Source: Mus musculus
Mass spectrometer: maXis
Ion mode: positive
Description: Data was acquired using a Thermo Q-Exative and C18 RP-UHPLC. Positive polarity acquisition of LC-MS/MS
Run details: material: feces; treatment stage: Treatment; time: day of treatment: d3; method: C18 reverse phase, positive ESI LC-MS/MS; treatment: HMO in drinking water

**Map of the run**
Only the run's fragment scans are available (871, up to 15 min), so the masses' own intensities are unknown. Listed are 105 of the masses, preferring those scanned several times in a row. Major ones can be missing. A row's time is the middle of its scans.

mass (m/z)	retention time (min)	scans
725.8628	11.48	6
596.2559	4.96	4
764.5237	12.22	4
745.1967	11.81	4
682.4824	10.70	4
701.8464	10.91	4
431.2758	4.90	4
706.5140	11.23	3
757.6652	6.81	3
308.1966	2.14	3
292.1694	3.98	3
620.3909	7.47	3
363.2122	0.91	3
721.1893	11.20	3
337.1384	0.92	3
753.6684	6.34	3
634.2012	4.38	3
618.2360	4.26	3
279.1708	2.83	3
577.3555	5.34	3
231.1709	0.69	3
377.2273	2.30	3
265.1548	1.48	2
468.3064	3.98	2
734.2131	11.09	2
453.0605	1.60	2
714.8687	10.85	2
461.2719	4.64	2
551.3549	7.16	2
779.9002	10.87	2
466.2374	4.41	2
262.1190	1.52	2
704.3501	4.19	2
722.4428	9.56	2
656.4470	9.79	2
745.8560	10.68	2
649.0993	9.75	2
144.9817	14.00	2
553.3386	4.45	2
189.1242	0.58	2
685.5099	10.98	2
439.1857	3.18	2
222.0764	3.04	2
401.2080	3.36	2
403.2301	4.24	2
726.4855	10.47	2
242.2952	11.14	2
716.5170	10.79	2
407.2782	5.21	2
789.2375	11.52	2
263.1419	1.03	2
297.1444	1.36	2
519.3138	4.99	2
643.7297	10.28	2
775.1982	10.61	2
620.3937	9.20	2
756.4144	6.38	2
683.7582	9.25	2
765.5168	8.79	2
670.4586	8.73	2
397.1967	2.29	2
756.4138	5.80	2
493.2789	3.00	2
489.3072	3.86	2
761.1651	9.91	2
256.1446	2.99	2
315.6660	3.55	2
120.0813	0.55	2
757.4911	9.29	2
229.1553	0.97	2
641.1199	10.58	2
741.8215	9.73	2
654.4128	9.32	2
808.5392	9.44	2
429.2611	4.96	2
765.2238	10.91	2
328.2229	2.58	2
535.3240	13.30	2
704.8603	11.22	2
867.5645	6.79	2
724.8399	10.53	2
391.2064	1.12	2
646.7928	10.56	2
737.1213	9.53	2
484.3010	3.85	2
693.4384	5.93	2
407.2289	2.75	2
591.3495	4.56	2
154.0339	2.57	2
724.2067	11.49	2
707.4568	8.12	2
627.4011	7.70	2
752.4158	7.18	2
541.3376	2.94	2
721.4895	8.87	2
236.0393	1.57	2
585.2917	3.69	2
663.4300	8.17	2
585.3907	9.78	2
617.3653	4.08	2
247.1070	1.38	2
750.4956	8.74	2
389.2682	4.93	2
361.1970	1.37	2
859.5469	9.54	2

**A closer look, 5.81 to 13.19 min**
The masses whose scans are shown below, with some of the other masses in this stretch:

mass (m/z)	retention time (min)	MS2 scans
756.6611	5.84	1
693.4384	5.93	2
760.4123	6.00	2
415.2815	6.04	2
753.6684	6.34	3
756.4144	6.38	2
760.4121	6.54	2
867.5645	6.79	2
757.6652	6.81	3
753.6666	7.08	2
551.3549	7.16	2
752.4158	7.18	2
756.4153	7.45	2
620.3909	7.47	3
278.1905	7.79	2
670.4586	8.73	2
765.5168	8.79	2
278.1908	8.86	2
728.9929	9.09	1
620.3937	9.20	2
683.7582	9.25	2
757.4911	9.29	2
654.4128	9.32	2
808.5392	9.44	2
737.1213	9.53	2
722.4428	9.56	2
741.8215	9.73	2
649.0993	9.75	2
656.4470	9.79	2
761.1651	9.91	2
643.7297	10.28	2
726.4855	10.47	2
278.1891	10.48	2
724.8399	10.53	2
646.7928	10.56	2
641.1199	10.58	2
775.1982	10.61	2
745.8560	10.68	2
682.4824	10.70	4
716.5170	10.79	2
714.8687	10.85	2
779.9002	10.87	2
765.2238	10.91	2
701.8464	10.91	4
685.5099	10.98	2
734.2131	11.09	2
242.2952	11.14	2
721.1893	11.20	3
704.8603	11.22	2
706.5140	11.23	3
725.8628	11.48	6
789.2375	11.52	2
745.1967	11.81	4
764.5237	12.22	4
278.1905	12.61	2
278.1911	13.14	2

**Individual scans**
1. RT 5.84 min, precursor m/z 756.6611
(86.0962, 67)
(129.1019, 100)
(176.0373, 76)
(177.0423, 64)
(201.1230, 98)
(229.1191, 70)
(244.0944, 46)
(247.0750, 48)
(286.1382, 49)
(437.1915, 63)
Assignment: By mass alone: 86.0962 C5H12N+. Possible markers: 86.0962 (leucine or isoleucine immonium). No formula scored well. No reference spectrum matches.

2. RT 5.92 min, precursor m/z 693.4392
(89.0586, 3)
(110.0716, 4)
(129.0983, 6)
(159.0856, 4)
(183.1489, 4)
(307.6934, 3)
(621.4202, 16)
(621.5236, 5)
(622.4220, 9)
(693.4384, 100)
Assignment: By mass alone: 89.0586 C4H9O2+. Possible markers: 89.0586 (polyethylene glycol unit). No formula scored well. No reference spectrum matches.

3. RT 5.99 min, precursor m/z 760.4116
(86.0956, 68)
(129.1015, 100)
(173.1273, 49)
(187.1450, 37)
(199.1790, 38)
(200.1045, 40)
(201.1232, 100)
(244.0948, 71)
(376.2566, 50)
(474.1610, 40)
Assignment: By mass alone: 86.0956 C5H12N+. Possible markers: 86.0956 (leucine or isoleucine immonium). No formula scored well. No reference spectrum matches.

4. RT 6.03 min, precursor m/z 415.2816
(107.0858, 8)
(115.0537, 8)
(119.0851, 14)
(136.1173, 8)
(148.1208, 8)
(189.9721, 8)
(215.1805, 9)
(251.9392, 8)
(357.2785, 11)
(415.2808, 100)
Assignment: Best ion formula, uncertain: C24H40NaO4+.

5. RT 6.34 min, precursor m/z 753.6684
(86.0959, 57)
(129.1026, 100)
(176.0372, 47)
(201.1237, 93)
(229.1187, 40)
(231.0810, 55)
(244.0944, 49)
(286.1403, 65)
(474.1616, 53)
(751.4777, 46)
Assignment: By mass alone: 129.1026 C6H13N2O+, 86.0959 C5H12N+. Possible markers: 86.0959 (leucine or isoleucine immonium). No formula scored well. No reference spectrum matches.

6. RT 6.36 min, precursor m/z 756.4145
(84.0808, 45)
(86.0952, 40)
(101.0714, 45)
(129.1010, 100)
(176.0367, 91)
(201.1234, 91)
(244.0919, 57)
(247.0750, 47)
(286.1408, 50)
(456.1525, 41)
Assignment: By mass alone: 101.0714 C4H9N2O+, 84.0808 C5H10N+. Possible markers: 84.0808 (lysine or pipecolate immonium). No formula scored well. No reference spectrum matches.

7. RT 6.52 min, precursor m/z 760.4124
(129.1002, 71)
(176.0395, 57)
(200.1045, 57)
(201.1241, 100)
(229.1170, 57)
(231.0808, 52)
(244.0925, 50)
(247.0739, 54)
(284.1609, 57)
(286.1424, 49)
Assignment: No formula scored well. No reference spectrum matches.

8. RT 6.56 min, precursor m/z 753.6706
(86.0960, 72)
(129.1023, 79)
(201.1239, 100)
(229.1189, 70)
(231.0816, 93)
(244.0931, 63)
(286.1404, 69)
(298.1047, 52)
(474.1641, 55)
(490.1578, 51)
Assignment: By mass alone: 129.1023 C6H13N2O+, 86.0960 C5H12N+. Possible markers: 86.0960 (leucine or isoleucine immonium). No formula scored well. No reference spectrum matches.

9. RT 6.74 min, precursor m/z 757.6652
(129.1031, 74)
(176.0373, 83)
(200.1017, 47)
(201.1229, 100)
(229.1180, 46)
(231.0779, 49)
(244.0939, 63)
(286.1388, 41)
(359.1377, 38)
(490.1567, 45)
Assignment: No formula scored well. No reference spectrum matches.

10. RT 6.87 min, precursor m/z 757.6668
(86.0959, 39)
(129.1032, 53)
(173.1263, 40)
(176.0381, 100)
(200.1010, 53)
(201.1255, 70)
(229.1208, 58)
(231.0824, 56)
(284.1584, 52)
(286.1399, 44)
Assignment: By mass alone: 86.0959 C5H12N+. Possible markers: 86.0959 (leucine or isoleucine immonium). No formula scored well. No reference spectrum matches.

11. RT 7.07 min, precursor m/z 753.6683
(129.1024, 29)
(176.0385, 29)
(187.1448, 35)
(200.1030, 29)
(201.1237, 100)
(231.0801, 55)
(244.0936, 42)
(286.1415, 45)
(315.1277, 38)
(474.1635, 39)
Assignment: By mass alone: 129.1024 C6H13N2O+. No formula scored well. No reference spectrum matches.

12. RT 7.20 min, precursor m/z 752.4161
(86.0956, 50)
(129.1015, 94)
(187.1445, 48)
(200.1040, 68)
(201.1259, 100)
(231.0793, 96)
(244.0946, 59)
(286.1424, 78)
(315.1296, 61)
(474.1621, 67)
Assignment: By mass alone: 86.0956 C5H12N+. Possible markers: 86.0956 (leucine or isoleucine immonium). No formula scored well. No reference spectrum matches.

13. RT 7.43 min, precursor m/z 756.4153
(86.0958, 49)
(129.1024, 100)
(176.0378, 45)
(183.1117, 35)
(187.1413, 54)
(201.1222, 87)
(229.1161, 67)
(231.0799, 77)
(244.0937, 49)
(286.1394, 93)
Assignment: Best formula C41H51F2N9O3 as [M+H]+; not identified further.
Assigned peaks: 129.1024 C6H13N2O+; 86.0958 C5H12N+

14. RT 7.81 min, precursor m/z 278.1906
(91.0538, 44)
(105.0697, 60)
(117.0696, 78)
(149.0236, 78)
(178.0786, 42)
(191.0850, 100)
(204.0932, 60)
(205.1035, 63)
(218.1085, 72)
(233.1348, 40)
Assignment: Ion formula C20H24N+; adduct and structure open. Confidence 1.00.
Assigned peaks: 218.1085 C17H14+•; 204.0932 C16H12+•; 191.0850 C15H11+ loss of C5H13N; 117.0696 C9H9+; 105.0697 C8H9+; 91.0538 C7H7+

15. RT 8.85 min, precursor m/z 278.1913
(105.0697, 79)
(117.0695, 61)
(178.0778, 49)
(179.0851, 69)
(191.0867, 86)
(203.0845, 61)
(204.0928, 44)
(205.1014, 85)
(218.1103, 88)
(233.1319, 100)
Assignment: Ion formula C20H24N+; adduct and structure open. Confidence 1.00.
Assigned peaks: 233.1319 C18H17+ loss of C2H7N; 205.1014 C16H13+ loss of C4H11N; 204.0928 C16H12+•; 179.0851 C14H11+ loss of C6H13N; 178.0778 C14H10+•; 117.0695 C9H9+; 105.0697 C8H9+

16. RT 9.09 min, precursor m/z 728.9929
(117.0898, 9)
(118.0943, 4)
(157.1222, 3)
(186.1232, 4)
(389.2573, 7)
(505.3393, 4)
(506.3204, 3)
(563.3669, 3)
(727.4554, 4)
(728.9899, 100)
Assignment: By mass alone: 157.1222 C9H17O2+. No formula scored well. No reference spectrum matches.

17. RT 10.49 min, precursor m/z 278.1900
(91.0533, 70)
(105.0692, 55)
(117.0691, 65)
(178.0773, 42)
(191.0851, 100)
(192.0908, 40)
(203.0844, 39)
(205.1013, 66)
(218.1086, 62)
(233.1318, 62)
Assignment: Ion formula C20H24N+; adduct and structure open. Confidence 1.00.
Assigned peaks: 233.1318 C18H17+ loss of C2H7N; 218.1086 C17H14+•; 205.1013 C16H13+ loss of C4H11N; 191.0851 C15H11+ loss of C5H13N; 178.0773 C14H10+•; 117.0691 C9H9+; 105.0692 C8H9+; 91.0533 C7H7+

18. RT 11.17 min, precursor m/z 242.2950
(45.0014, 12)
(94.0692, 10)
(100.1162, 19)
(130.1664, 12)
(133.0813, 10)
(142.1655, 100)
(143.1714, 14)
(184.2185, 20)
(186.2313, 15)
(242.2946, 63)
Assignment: Mass differences fit C4H8 to 186.2313. No formula scored well. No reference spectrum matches.

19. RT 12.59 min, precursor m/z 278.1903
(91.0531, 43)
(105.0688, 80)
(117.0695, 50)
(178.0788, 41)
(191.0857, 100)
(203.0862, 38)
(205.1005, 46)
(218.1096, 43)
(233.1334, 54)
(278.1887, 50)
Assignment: Ion formula C20H24N+; adduct and structure open. Confidence 1.00.
Assigned peaks: 278.1887 precursor; 218.1096 C17H14+•; 205.1005 C16H13+ loss of C4H11N; 191.0857 C15H11+ loss of C5H13N; 117.0695 C9H9+; 105.0688 C8H9+; 91.0531 C7H7+

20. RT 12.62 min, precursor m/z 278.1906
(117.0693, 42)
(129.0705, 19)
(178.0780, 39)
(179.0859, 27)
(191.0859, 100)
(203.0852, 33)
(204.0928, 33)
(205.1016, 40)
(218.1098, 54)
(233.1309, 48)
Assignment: Ion formula C20H24N+; adduct and structure open. Confidence 1.00.
Assigned peaks: 233.1309 C18H17+ loss of C2H7N; 218.1098 C17H14+•; 205.1016 C16H13+ loss of C4H11N; 204.0928 C16H12+•; 191.0859 C15H11+ loss of C5H13N; 179.0859 C14H11+ loss of C6H13N; 178.0780 C14H10+•; 129.0705 C10H9+; 117.0693 C9H9+

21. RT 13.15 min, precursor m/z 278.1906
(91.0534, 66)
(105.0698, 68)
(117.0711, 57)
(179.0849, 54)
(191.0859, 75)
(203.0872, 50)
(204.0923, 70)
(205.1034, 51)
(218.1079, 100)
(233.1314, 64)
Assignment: Ion formula C20H24N+; adduct and structure open. Confidence 1.00. Class: Dibenzocycloheptenes.
Assigned peaks: 233.1314 C18H17+ loss of C2H7N; 218.1079 C17H14+•; 204.0923 C16H12+•; 191.0859 C15H11+ loss of C5H13N; 179.0849 C14H11+ loss of C6H13N; 105.0698 C8H9+; 91.0534 C7H7+

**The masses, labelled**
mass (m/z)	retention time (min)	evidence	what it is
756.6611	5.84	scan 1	unknown
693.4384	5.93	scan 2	unknown
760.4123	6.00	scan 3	unknown
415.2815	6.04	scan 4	tentatively C24H40NaO4+
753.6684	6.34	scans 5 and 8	unknown
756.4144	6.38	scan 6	unknown
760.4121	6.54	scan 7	unknown
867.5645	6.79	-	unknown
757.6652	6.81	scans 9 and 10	unknown
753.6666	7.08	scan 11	unknown
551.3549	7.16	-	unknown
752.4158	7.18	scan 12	unknown
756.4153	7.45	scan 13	probably C41H51F2N9O3 [M+H]+
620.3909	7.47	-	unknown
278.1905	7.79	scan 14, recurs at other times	C20H24N+ (perhaps background, or a peak's tail)
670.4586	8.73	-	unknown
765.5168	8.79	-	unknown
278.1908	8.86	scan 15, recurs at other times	C20H24N+ (perhaps background, or a peak's tail)
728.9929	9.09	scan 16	unknown
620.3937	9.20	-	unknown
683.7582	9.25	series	likely a PEG-type polymer or detergent, in a series 44.026 Da apart in neutral mass
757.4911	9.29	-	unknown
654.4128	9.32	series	likely a PEG-type polymer or detergent, in a series 44.026 Da apart in neutral mass
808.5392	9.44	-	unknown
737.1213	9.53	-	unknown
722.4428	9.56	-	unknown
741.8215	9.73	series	likely a PEG-type polymer or detergent, in a series 44.026 Da apart in neutral mass
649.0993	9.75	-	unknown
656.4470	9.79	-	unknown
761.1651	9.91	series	likely a PEG-type polymer or detergent, in a series 44.026 Da apart in neutral mass
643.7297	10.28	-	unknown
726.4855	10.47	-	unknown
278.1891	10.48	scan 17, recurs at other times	C20H24N+ (perhaps background, or a peak's tail)
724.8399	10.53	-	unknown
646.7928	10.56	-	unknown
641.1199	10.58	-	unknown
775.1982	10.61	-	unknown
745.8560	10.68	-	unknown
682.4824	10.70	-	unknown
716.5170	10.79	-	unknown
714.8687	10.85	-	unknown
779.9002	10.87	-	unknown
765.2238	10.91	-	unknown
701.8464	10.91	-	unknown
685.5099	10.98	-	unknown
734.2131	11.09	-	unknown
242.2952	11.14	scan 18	unknown
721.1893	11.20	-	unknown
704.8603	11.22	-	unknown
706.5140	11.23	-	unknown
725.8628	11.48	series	likely a PEG-type polymer or detergent, in a series 44.026 Da apart in neutral mass
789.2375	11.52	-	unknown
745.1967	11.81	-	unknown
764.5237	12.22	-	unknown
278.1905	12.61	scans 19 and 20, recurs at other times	C20H24N+ (perhaps background, or a peak's tail)
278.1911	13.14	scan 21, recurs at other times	C20H24N+ (perhaps background, or a peak's tail)